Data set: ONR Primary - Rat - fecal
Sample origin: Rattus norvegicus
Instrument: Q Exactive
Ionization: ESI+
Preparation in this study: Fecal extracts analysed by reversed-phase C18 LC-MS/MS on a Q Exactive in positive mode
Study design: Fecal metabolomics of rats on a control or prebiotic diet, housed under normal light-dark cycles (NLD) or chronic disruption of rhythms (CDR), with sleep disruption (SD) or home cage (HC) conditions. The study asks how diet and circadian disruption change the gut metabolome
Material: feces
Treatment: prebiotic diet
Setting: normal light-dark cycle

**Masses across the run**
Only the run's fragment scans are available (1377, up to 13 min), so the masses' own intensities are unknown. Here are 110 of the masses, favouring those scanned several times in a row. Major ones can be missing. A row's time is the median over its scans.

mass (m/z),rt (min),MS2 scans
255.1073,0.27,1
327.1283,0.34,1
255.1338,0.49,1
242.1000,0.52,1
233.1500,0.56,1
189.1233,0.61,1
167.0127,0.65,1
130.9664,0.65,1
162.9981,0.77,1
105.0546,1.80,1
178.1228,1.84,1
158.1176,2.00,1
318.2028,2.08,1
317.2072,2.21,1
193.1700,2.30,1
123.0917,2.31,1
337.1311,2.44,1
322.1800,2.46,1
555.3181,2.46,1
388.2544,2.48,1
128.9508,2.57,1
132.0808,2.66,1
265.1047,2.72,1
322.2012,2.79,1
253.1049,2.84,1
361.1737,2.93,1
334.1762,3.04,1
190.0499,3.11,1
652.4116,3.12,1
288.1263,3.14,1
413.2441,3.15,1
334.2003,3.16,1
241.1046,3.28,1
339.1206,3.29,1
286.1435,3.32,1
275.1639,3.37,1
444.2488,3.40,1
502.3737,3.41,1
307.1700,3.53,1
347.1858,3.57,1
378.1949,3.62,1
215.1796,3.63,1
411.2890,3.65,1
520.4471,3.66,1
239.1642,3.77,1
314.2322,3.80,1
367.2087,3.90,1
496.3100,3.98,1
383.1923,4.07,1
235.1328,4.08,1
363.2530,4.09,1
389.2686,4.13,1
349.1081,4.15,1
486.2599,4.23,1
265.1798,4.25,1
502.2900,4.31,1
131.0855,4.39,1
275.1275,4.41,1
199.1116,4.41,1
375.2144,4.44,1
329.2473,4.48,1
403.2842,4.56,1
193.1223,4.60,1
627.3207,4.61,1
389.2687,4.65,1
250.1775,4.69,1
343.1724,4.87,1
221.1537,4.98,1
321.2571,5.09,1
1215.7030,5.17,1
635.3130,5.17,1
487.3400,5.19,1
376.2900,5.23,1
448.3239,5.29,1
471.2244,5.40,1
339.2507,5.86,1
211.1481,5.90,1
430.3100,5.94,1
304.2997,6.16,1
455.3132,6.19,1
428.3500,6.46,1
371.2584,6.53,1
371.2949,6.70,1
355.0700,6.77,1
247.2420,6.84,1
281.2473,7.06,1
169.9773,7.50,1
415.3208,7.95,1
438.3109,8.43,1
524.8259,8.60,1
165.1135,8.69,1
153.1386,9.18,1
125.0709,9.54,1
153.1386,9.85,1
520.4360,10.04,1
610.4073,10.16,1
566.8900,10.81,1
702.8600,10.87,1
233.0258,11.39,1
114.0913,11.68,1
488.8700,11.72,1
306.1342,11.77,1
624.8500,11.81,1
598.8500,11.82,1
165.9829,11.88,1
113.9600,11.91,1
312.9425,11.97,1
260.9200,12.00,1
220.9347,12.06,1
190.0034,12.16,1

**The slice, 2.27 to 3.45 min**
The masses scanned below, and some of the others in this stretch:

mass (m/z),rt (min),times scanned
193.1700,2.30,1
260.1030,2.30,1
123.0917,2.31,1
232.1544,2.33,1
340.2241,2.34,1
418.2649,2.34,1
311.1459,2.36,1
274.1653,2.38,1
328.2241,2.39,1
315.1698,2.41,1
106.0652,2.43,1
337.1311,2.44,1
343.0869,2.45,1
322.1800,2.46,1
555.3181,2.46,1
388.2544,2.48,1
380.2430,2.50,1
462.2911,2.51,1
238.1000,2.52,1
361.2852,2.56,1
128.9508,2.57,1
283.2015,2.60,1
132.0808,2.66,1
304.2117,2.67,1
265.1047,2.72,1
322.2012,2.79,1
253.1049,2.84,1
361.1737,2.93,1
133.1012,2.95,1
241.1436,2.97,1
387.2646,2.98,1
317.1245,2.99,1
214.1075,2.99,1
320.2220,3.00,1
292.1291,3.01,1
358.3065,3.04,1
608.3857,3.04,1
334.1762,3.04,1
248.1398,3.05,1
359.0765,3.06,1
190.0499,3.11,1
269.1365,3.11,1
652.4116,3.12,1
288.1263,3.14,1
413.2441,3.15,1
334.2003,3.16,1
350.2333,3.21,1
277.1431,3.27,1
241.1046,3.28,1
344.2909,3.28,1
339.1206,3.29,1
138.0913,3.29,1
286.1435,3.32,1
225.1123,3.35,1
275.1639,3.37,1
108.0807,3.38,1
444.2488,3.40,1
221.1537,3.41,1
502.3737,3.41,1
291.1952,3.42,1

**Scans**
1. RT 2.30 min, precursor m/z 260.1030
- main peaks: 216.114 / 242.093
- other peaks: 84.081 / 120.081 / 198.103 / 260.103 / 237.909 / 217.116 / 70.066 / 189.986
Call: Fragments: 242.093 C13H12N3O2+, 216.114 C12H14N3O+. Tentative composition C13H14N3O3+.

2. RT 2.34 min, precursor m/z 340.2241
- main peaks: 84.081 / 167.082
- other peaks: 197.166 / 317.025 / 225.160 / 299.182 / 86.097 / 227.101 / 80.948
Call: Low-mass fragments fit 86.097 C5H12N+, 84.081 C5H10N+. Tentative formulas, best first: C17H30N3O4+, score 0.10.

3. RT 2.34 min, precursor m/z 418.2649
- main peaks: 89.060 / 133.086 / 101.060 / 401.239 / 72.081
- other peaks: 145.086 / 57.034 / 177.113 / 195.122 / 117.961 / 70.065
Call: Fragment formulas: 401.239 C17H37O10+, 145.086 C7H13O3+, 133.086 C6H13O3+, 101.060 C5H9O2+, 89.060 C4H9O2+, 57.034 C3H5O+. The ion is C17H40NO10+.

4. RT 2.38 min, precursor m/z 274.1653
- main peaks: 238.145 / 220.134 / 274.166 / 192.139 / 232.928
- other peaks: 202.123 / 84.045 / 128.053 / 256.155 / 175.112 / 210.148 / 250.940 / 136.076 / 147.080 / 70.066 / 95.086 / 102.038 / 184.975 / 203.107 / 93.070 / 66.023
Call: Assigned product ions: 238.145 C13H20NO3+, 220.134 C13H18NO2+. Ion C13H24NO5+, likely [M+H]+ of C13H23NO5; structure open.
Chance of each structure for C13H23NO5 [M+H]+: NC(CCC(=O)O)C(=O)CCCCCCCC(=O)O (in silico): 0.15; something else: 0.85

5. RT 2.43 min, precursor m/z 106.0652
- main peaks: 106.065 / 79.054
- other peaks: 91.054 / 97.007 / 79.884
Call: The ion is C7H8N+.

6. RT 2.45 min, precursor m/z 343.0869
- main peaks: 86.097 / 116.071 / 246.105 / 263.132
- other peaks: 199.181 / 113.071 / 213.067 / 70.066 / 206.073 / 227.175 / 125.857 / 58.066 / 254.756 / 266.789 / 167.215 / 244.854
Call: Low-mass fragments fit 116.071 C5H10NO2+, 113.071 C5H9N2O+, 86.097 C5H12N+, 70.066 C4H8N+, 58.066 C3H8N+.

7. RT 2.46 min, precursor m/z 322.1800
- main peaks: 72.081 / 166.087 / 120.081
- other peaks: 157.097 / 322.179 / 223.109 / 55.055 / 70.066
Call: Fragments: 166.087 C9H12NO2+, 120.081 C8H10N+, 72.081 C4H10N+. Formula C21H23NO2 ([M+H]+), rings plus double bonds: 11. No structure assigned.

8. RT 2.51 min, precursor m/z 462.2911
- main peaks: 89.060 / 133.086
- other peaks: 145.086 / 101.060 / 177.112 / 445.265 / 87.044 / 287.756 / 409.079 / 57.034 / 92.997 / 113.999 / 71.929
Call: Fragments: 145.086 C7H13O3+, 133.086 C6H13O3+, 89.060 C4H9O2+. Ion C19H44NO11+, likely [M+NH4]+ of C19H40O11; structure open.
Chance of each structure for C19H40O11 [M+NH4]+: OCCOCCOCCOCCOCC(O)COCCOCCOCCOCCO (in silico): 0.06; OCCOCCOCCOCCOCCOCC(O)COCCOCCOCCO (in silico): 0.05; something else: 0.89

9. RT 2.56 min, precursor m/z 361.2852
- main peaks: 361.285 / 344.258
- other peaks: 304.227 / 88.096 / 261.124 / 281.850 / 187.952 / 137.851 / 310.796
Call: Mass differences fit NH3 to 344.258. Peaks explained: 344.258 C22H34NO2+, 304.227 C19H30NO2+. Tentative composition C22H37N2O2+.

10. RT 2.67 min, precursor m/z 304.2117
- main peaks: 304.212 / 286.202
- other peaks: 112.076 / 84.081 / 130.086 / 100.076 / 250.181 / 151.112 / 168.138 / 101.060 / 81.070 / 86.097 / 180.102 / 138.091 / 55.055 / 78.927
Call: Fragments: 286.202 C15H28NO4+, 250.181 C15H24NO2+, 130.086 C6H12NO2+, 112.076 C6H10NO+, 100.076 C5H10NO+, 84.081 C5H10N+. Ion C15H30NO5+, likely [M+H]+ of C15H29NO5; structure open.

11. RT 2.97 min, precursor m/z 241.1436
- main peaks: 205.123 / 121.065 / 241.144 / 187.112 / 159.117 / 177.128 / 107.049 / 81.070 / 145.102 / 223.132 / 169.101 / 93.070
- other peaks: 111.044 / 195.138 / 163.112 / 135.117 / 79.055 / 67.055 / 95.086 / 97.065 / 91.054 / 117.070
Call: Peaks explained: 205.123 C13H17O2+, 121.065 C8H9O+. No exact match. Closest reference: Isolactarorufin, CC1(C)CC2C(C1)C(C)(O)C13CC1(COC3=O)C2O ([M+H]+ 267.1591), shifted by -26.0157 (-C2H2). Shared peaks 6, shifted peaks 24. Ion C13H21O4+, neutral C13H20O4. Treat the relationship as a lead only.

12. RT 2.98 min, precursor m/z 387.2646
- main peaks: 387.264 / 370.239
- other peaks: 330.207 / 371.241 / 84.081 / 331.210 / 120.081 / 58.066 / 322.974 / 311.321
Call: Tentative composition C23H35N2O3+.

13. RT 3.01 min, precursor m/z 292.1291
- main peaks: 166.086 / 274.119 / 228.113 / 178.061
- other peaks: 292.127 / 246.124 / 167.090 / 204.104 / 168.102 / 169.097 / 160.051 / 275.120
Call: Assigned ions: 274.119 C14H16N3O3+, 166.086 C9H12NO2+. Ion C14H18N3O4+, likely [M+H]+ of C14H17N3O4; structure open.

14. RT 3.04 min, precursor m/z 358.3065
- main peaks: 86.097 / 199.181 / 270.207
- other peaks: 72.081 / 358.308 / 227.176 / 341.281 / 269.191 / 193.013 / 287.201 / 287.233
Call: Assigned ions: 270.207 C15H28NO3+, 199.181 C11H23N2O+, 86.097 C5H12N+. Ion C19H40N3O3+, likely [M+H]+ of C19H39N3O3; structure open.
Chance of each structure for C19H39N3O3 [M+H]+: NCCCCNCCCNC(=O)CCCCCCCCCCC(=O)O (in silico): 0.14; something else: 0.86

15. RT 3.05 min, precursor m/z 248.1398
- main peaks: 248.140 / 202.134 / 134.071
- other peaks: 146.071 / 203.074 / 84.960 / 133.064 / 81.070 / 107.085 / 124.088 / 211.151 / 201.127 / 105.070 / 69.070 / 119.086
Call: Peaks explained: 202.134 C12H16N3+, 146.071 C8H8N3+, 134.071 C7H8N3+. Ion C13H18N3O2+, likely [M+H]+ of C13H17N3O2; structure open.
Chance of each structure for C13H17N3O2 [M+H]+: 2-(1H-benzimidazol-2-ylamino)-3-methylpentanoic acid, CCC(C)C(Nc1nc2ccccc2[nH]1)C(=O)O: 0.21; 2-(1H-benzimidazol-2-ylamino)-4-methylpentanoic acid, CC(C)CC(Nc1nc2ccccc2[nH]1)C(=O)O: 0.07; something else: 0.72

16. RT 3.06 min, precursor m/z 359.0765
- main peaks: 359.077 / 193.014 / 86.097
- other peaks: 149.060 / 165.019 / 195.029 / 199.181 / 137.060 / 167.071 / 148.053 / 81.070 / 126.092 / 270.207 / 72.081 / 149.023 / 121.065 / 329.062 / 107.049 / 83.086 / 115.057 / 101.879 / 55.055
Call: Low-mass fragments fit 167.071 C9H11O3+, 126.092 C7H12NO+, 86.097 C5H12N+, 81.070 C6H9+, 72.081 C4H10N+.

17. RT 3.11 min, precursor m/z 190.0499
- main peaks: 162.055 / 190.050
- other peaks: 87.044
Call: Ion C10H8NO3+, likely [M+H]+ of C10H7NO3; structure open.
Chance of each structure for C10H7NO3 [M+H]+: Kynurenic acid, O=C(O)c1cc(=O)c2ccccc2[nH]1: 0.32; something else: 0.68

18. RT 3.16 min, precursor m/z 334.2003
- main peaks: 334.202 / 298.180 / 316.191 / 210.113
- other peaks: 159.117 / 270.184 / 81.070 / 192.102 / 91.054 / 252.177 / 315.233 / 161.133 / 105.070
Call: Fragment formulas: 316.191 C19H26NO3+, 298.180 C19H24NO2+. Ion C19H28NO4+, likely [M+H]+ of C19H27NO4; structure open.
Chance of each structure for C19H27NO4 [M+H]+: Drotebanol, COc1ccc2c(c1OC)C13CCN(C)C(C2)C1(O)CCC(O)C3: 0.31; something else: 0.69

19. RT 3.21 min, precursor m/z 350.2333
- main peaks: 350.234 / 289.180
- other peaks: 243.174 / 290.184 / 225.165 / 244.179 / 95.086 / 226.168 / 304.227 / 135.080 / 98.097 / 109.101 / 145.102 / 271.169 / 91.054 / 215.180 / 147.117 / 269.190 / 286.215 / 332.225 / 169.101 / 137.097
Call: Assigned product ions: 304.227 C19H30NO2+, 289.180 C18H25O3+, 243.174 C17H23O+, 225.165 C17H21+, 135.080 C9H11O+, 95.086 C7H11+. The ion is C20H32NO4+.
Chance of each structure: Gibberellin A12, C=C1CC23CC1CCC2C1(C)CCCC(C)(C(=O)O)C1C3C(=O)O as [M+NH4]+: 0.07; CC1C(O)CCC2(C)C3CCC(=CC(=O)OCCN)CC3C(=O)CC12 as [M+H]+: 0.06; something else: 0.87

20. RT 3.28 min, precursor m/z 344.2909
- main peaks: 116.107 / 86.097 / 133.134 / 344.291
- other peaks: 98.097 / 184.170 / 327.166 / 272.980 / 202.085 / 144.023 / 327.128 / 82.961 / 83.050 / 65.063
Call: Assigned ions: 116.107 C6H14NO+, 86.097 C5H12N+. Ion C18H38N3O3+, likely [M+H]+ of C18H37N3O3; structure open. Likely class: Carboxylic acids and derivatives.

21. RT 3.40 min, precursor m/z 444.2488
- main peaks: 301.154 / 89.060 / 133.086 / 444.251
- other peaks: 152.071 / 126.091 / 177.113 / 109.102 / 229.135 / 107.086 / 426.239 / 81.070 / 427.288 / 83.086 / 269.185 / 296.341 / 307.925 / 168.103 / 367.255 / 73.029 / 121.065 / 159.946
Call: Fragments: 301.154 C17H21N2O3+, 152.071 C8H10NO2+, 126.091 C7H12NO+. The ion is C24H34N3O5+.

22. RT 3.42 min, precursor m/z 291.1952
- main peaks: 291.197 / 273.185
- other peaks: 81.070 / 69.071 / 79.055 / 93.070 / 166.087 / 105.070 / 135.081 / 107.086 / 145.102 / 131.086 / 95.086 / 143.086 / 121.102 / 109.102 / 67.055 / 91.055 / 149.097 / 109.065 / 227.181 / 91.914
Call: Assigned product ions: 273.185 C18H25O2+, 135.081 C9H11O+, 105.070 C8H9+, 93.070 C7H9+, 81.070 C6H9+, 79.055 C6H7+. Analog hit: 8-[3-oxo-2-[(E)-pent-2-enyl]cyclopenten-1-yl]octanoic acid | CCC=CCC1=C(CCCCCCCC(=O)O)CCC1=O | [M+H]+ | delta -2.0157 | -H2. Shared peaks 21, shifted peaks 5. So [M+H]+ of C18H26O3. The scaffold is a hypothesis.

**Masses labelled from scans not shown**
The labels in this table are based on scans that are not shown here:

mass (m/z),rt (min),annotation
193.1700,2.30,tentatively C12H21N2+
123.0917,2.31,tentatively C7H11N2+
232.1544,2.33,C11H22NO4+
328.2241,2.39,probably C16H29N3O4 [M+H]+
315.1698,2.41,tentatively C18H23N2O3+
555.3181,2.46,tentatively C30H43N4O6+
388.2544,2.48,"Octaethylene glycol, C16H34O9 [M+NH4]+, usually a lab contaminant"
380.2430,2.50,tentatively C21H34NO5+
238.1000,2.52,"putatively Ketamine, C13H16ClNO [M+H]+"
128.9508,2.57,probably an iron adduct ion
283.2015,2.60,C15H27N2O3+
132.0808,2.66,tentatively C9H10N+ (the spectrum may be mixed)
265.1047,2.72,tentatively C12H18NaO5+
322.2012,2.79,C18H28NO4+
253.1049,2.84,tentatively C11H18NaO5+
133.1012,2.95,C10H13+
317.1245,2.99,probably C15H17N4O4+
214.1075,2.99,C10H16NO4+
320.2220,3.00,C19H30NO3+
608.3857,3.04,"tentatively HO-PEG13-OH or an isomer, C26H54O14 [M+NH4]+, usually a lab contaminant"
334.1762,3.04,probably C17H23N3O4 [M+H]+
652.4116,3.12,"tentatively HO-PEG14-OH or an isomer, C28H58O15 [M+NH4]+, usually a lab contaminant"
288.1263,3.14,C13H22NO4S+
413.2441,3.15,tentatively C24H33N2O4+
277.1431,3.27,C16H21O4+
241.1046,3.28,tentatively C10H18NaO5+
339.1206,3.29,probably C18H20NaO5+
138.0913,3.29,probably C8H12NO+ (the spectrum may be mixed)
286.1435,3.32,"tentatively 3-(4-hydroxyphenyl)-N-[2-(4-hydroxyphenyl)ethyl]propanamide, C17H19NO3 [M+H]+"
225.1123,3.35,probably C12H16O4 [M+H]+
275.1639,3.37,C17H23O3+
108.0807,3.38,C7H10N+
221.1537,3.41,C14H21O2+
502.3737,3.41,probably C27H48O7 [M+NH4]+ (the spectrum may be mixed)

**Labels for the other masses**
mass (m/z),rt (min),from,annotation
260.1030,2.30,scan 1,tentatively C13H14N3O3+
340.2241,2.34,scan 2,unlabelled
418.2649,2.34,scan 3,C17H40NO10+
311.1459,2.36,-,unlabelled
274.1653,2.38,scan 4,probably C13H23NO5 [M+H]+
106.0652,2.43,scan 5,C7H8N+
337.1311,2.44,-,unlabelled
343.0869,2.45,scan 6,unlabelled
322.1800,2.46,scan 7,probably C21H23NO2 [M+H]+
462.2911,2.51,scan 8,probably C19H40O11 [M+NH4]+
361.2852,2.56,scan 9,tentatively C22H37N2O2+
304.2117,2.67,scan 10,probably C15H29NO5 [M+H]+
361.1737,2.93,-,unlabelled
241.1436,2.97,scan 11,probably C13H20O4 [M+H]+
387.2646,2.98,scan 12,tentatively C23H35N2O3+
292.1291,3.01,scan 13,probably C14H17N3O4 [M+H]+
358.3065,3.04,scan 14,probably C19H39N3O3 [M+H]+
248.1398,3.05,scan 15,probably C13H17N3O2 [M+H]+
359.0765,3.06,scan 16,unlabelled
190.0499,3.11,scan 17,probably C10H7NO3 [M+H]+
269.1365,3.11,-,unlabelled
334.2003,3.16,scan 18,probably C19H27NO4 [M+H]+
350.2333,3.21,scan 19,C20H32NO4+
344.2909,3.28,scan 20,probably C18H37N3O3 [M+H]+
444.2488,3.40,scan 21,C24H34N3O5+
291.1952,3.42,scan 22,probably C18H26O3 [M+H]+